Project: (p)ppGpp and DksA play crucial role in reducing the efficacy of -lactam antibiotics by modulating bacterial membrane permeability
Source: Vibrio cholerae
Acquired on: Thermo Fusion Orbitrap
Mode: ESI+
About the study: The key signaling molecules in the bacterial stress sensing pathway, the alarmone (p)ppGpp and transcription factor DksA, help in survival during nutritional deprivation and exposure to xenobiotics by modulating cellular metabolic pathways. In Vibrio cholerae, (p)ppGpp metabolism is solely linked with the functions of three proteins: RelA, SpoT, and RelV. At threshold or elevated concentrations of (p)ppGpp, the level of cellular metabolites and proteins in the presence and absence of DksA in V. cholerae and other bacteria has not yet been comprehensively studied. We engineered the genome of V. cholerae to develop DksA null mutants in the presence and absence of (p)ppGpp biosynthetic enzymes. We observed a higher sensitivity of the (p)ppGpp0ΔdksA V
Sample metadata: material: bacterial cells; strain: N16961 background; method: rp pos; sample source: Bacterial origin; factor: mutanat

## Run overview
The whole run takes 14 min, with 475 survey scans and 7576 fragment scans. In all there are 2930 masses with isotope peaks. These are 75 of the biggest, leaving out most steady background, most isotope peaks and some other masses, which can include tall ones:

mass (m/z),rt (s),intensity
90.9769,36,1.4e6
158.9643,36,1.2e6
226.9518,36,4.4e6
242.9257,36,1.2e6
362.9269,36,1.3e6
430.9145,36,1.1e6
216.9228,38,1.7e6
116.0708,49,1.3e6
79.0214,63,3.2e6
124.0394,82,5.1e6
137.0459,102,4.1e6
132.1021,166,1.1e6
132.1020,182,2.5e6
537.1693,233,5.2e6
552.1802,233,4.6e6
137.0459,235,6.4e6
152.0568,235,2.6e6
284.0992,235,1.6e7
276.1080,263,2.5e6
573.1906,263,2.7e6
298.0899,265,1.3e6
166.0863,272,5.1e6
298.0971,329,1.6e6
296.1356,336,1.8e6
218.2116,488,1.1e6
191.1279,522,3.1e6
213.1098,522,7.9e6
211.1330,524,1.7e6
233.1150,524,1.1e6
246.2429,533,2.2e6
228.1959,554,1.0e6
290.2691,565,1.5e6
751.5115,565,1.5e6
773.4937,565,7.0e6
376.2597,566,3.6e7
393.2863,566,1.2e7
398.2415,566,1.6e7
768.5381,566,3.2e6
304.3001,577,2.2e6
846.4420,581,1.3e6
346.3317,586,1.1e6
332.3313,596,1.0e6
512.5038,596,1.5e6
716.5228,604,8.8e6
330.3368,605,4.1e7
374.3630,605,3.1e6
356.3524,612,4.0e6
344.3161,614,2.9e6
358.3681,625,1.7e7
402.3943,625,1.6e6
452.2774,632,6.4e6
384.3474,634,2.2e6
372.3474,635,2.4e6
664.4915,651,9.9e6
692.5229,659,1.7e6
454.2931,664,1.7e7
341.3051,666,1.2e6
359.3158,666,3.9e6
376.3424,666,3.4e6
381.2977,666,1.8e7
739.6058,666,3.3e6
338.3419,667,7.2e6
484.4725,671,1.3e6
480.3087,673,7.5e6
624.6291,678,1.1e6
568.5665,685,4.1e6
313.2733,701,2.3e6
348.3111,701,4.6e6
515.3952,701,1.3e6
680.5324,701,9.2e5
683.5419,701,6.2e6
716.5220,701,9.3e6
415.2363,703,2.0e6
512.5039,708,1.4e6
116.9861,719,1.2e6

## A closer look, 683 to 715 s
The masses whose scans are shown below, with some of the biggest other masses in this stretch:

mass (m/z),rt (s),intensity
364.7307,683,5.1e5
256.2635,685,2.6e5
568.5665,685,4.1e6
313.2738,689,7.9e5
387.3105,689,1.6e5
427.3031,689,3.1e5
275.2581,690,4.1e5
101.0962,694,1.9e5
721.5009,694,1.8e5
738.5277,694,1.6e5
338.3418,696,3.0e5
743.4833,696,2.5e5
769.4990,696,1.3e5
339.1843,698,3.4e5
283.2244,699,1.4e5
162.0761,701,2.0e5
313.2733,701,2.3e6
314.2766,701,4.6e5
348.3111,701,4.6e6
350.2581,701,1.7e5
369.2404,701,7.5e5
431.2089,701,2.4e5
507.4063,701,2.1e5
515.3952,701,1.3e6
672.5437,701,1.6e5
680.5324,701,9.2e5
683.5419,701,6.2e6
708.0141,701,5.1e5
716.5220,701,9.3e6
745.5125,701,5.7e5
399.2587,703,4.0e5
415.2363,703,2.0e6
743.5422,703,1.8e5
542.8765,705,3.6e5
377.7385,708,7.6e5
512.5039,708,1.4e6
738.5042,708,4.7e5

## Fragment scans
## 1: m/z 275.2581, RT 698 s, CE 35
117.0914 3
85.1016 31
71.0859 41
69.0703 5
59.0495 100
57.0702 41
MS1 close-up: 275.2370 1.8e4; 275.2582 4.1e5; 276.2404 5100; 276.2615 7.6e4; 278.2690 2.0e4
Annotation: Ion C16H35O3+, likely [M+H]+ of C16H34O3; structure open.
Peak formulas, by exact mass:
  57.0702 C4H9+
  59.0495 C3H7O+
  69.0703 C5H9+
  71.0859 C5H11+
  85.1016 C6H13+
Chance of each structure for C16H34O3 [M+H]+:
  1-(1-decoxypropan-2-yloxy)propan-2-ol, CCCCCCCCCCOCC(C)OCC(C)O, p=0.11
  CC(C)CCCC(C)CCOCC(C)OCC(C)O (in silico), p=0.08
  none of these, p=0.81

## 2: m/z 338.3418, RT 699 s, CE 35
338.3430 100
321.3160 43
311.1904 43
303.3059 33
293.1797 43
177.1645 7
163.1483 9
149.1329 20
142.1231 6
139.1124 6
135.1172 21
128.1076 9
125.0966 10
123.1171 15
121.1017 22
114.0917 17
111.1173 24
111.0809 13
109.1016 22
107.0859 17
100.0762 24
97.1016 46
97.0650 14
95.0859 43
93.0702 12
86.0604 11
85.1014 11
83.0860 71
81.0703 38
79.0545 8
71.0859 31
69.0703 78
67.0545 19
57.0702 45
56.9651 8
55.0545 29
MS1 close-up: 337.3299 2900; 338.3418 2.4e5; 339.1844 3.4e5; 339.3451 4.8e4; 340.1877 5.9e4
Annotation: Lipid FA 22:1 amide (C22H43NO, [M+H]+), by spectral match. The chain is known only by its carbons and double bonds.
Peak formulas, by exact mass:
  55.0545 C4H7+
  57.0702 C4H9+
  67.0545 C5H7+
  69.0703 C5H9+
  71.0859 C5H11+
  79.0545 C6H7+
  81.0703 C6H9+
  83.0860 C6H11+
  85.1014 C6H13+
  86.0604 C4H8NO+
  93.0702 C7H9+
  95.0859 C7H11+
  97.0650 C6H9O+
  97.1016 C7H13+
  100.0762 C5H10NO+
  107.0859 C8H11+
  109.1016 C8H13+
  111.0809 C7H11O+
  111.1173 C8H15+
  114.0917 C6H12NO+
  121.1017 C9H13+
  123.1171 C9H15+
  125.0966 C8H13O+
  128.1076 C7H14NO+
  135.1172 C10H15+
  139.1124 C9H15O+
  142.1231 C8H16NO+
  149.1329 C11H17+
  163.1483 C12H19+
  177.1645 C13H21+
  303.3059 C22H39+ (H2O + NH3 lost)
  321.3160 C22H41O+ (NH3 lost)
  338.3430 C22H44NO+ precursor

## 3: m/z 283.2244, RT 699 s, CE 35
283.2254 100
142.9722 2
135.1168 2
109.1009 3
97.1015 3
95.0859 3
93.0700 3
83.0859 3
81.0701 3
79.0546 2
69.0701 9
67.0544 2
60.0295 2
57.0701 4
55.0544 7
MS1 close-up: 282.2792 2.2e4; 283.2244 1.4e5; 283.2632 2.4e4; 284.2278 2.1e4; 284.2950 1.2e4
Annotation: Ion C15H32NaO3+, likely [M+Na]+ of C15H32O3; structure open. This ion alone may not settle the call.
Peak formulas, by exact mass:
  55.0544 C4H7+
  57.0701 C4H9+
  67.0544 C5H7+
  69.0701 C5H9+
  79.0546 C6H7+
  81.0701 C6H9+
  83.0859 C6H11+
  93.0700 C7H9+
  95.0859 C7H11+
  97.1015 C7H13+
  109.1009 C8H13+
  135.1168 C10H15+
  283.2254 C15H32NaO3+ precursor

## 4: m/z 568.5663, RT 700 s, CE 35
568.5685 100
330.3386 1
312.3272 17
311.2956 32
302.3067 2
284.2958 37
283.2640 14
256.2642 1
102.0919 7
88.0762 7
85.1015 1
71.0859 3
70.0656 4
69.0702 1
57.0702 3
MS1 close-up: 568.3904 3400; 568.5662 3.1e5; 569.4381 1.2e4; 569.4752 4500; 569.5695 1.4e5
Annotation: Ion formula C36H74NO3+; adduct and structure open. Class: Fatty Acyls.
Peak formulas, by exact mass:
  57.0702 C4H9+
  71.0859 C5H11+
  283.2640 C18H35O2+
  284.2958 C18H38NO+
  302.3067 C18H40NO2+
  311.2956 C20H39O2+
  312.3272 C20H42NO+
  568.5685 C36H74NO3+ precursor

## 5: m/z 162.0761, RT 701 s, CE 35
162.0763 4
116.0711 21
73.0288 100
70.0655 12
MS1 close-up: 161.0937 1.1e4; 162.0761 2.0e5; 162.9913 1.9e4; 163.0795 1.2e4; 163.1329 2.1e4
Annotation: Ion formula C6H12NO4+; adduct and structure open.
Peak formulas, by exact mass:
  70.0655 C4H8N+ (C2H4O4 lost)
  73.0288 C3H5O2+ (C3H7NO2 lost)
  116.0711 C5H10NO2+ (CH2O2 lost)
  162.0763 C6H12NO4+ precursor

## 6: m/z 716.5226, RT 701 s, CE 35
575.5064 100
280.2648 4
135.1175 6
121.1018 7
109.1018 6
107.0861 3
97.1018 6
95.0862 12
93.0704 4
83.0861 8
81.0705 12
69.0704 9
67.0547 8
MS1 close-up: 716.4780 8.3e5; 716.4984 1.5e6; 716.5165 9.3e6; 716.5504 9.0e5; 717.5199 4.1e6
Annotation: C39H74NO8P, seen as [M+H]+: PE 34:2.
Peak formulas, by exact mass:
  93.0704 C7H9+
  95.0862 C7H11+
  97.1018 C7H13+
  107.0861 C8H11+
  109.1018 C8H13+
  121.1018 C9H13+
  135.1175 C10H15+
  280.2648 C18H34NO+
  575.5064 C37H67O4+

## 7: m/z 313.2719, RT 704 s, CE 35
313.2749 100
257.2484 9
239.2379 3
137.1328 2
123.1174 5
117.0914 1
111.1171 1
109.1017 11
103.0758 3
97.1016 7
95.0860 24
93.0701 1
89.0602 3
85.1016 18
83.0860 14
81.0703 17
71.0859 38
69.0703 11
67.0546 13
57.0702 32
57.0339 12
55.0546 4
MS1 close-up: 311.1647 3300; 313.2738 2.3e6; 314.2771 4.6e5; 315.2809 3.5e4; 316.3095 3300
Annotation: By mass alone: 109.1017 C8H13+, 103.0758 C5H11O2+, 97.1016 C7H13+, 95.0860 C7H11+, 89.0602 C4H9O2+, 85.1016 C6H13+, 83.0860 C6H11+, 81.0703 C6H9+, 71.0859 C5H11+, 69.0703 C5H9+, 67.0546 C5H7+, 57.0702 C4H9+, 57.0339 C3H5O+, 55.0546 C4H7+.

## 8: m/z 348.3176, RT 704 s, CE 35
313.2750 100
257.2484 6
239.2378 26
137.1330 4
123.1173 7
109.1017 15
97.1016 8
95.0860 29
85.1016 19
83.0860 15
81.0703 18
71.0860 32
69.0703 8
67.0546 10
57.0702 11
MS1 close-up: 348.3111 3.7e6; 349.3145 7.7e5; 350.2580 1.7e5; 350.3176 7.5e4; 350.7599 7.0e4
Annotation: By mass alone: 123.1173 C9H15+, 109.1017 C8H13+, 97.1016 C7H13+, 95.0860 C7H11+, 85.1016 C6H13+, 83.0860 C6H11+, 81.0703 C6H9+, 71.0860 C5H11+, 69.0703 C5H9+, 67.0546 C5H7+, 57.0702 C4H9+.

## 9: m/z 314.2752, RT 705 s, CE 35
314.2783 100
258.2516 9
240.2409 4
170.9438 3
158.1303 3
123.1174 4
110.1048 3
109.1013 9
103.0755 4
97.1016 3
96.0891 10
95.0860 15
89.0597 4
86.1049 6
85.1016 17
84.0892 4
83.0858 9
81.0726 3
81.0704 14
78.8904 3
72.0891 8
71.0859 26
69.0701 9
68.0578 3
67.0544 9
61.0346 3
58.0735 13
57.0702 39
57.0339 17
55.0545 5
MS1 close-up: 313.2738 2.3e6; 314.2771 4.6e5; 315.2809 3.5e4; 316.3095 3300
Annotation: By mass alone: 109.1013 C8H13+, 103.0755 C5H11O2+, 97.1016 C7H13+, 95.0860 C7H11+, 89.0597 C4H9O2+, 85.1016 C6H13+, 83.0858 C6H11+, 81.0704 C6H9+, 71.0859 C5H11+, 69.0701 C5H9+, 67.0544 C5H7+, 57.0702 C4H9+, 57.0339 C3H5O+, 55.0545 C4H7+.

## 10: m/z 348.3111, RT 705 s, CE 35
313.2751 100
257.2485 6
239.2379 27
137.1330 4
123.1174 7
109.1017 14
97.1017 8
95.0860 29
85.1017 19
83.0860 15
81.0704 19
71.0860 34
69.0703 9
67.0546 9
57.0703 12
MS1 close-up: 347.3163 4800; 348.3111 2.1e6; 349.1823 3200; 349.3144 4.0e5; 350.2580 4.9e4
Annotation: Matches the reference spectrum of MG 16:0: C19H38O4, ion [M+NH4]+.
Peak formulas, by exact mass:
  71.0860 C5H11+
  81.0704 C6H9+
  83.0860 C6H11+
  85.1017 C6H13+
  95.0860 C7H11+
  97.1017 C7H13+
  109.1017 C8H13+
  123.1174 C9H15+
  137.1330 C10H17+
  239.2379 C16H31O+
  257.2485 C16H33O2+ (C3H9NO2 lost)
  313.2751 C19H37O3+ (H2O + NH3 lost)

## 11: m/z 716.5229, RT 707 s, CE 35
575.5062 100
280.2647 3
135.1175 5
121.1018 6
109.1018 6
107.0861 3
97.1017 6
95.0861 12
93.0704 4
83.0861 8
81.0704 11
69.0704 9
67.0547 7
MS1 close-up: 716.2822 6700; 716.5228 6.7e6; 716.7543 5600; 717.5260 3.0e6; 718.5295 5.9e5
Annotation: Lipid: PE 34:2 (C39H74NO8P, [M+H]+). Only the total of carbons and double bonds is known.
Peak formulas, by exact mass:
  67.0547 C5H7+
  69.0704 C5H9+
  81.0704 C6H9+
  83.0861 C6H11+
  95.0861 C7H11+
  97.1017 C7H13+
  109.1018 C8H13+
  121.1018 C9H13+
  135.1175 C10H15+
  575.5062 C37H67O4+

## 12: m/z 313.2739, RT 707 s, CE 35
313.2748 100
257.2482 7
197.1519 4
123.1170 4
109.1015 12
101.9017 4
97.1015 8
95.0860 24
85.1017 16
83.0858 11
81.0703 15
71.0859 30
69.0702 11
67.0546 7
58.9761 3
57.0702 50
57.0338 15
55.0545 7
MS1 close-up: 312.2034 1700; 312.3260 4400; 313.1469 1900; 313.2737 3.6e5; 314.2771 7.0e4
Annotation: Appears at about the same time as scan 10, and the two masses fit one molecule, C19H38O4, as [M+NH4]+ there and [M+H-H2O]+ here. So this ion is probably C19H37O3+.
Peak formulas, by exact mass:
  55.0545 C4H7+
  57.0338 C3H5O+
  57.0702 C4H9+
  67.0546 C5H7+
  69.0702 C5H9+
  71.0859 C5H11+
  81.0703 C6H9+
  83.0858 C6H11+
  85.1017 C6H13+
  95.0860 C7H11+
  97.1015 C7H13+
  109.1015 C8H13+
  123.1170 C9H15+
  257.2482 C16H33O2+ (C3H4O lost)
  313.2748 C19H37O3+ precursor

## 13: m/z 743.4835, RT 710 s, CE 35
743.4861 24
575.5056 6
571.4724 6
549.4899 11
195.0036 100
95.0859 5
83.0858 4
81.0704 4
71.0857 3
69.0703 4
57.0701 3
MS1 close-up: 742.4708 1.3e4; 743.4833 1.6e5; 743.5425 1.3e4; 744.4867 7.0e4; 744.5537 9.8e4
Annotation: Ion C38H73NaO10P+, likely [M+Na]+ of C38H73O10P; structure open. Class: Glycerophospholipids.
Peak formulas, by exact mass:
  69.0703 C5H9+
  81.0704 C6H9+
  95.0859 C7H11+
  195.0036 C3H9NaO6P+
  549.4899 C35H65O4+
  571.4724 C35H64NaO4+
  743.4861 C38H73NaO10P+ precursor

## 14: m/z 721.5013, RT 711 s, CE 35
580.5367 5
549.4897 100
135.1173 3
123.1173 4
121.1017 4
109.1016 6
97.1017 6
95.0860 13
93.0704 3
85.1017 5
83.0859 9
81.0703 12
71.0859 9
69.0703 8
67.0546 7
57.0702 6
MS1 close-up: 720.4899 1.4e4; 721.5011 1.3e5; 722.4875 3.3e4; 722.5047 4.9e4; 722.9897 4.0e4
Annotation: Elutes with scan 13, and together they fit one molecule, C38H73O10P, as [M+Na]+ there and [M+H]+ here. That would make the ion C38H74O10P+.
Peak formulas, by exact mass:
  57.0702 C4H9+
  67.0546 C5H7+
  69.0703 C5H9+
  71.0859 C5H11+
  81.0703 C6H9+
  83.0859 C6H11+
  85.1017 C6H13+
  95.0860 C7H11+
  97.1017 C7H13+
  109.1016 C8H13+
  549.4897 C35H65O4+

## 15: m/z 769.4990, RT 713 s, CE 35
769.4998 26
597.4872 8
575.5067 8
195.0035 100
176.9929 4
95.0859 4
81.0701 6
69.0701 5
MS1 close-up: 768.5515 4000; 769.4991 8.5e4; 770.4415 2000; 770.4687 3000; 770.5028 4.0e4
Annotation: Ion C40H75NaO10P+, likely [M+Na]+ of C40H75O10P; structure open.
Peak formulas, by exact mass:
  69.0701 C5H9+
  81.0701 C6H9+
  195.0035 C3H9NaO6P+
  575.5067 C37H67O4+
  769.4998 C40H75NaO10P+ precursor

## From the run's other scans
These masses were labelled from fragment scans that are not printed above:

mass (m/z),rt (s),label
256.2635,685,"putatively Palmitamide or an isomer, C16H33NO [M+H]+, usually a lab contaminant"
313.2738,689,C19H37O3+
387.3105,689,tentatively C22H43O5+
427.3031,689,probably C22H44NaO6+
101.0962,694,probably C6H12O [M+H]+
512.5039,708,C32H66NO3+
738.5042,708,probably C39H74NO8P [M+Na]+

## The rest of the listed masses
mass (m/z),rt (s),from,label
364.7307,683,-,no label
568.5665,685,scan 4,C36H74NO3+
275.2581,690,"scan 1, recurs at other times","probably C16H34O3 [M+H]+ (perhaps background, or a peak's tail)"
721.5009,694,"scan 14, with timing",probably [M+H]+ of the molecule that gives 743.4833 (C38H73O10P)
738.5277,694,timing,probably [M+NH4]+ of the molecule that gives 743.4833 (C38H73O10P)
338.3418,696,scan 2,"putatively FA 22:1 amide, C22H43NO [M+H]+, usually a lab contaminant"
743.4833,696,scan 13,probably C38H73O10P [M+Na]+
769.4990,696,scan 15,probably C40H75O10P [M+Na]+
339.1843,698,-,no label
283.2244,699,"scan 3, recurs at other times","probably C15H32O3 [M+Na]+ (perhaps background, or a peak's tail)"
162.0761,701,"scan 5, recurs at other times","C6H12NO4+ (perhaps background, or a peak's tail)"
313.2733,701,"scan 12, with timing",probably [M+H-H2O]+ of the molecule that gives 348.3111 (putatively MG 16:0)
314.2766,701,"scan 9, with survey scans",probably an isotope peak of 313.2733
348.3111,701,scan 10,"putatively MG 16:0, C19H38O4 [M+NH4]+"
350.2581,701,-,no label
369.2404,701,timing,probably [M+K]+ of the molecule that gives 348.3111 (putatively MG 16:0)
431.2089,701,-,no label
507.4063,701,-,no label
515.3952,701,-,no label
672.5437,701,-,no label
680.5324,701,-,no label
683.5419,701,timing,probably [2M+Na]+ of the molecule that gives 348.3111 (putatively MG 16:0)
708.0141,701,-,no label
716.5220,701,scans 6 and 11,"putatively PE 34:2, C39H74NO8P [M+H]+"
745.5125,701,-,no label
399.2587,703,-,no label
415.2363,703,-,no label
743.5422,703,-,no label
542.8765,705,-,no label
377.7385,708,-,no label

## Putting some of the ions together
- At 696 s, 3 masses probably come from one molecule, C38H73O10P: 743.4833 [M+Na]+, 721.5009 [M+H]+ and 738.5277 [M+NH4]+.
- At 701 s, 4 masses probably come from one molecule, putatively MG 16:0 (C19H38O4): 348.3111 [M+NH4]+, 369.2404 [M+K]+, 313.2733 [M+H-H2O]+ and 683.5419 [2M+Na]+.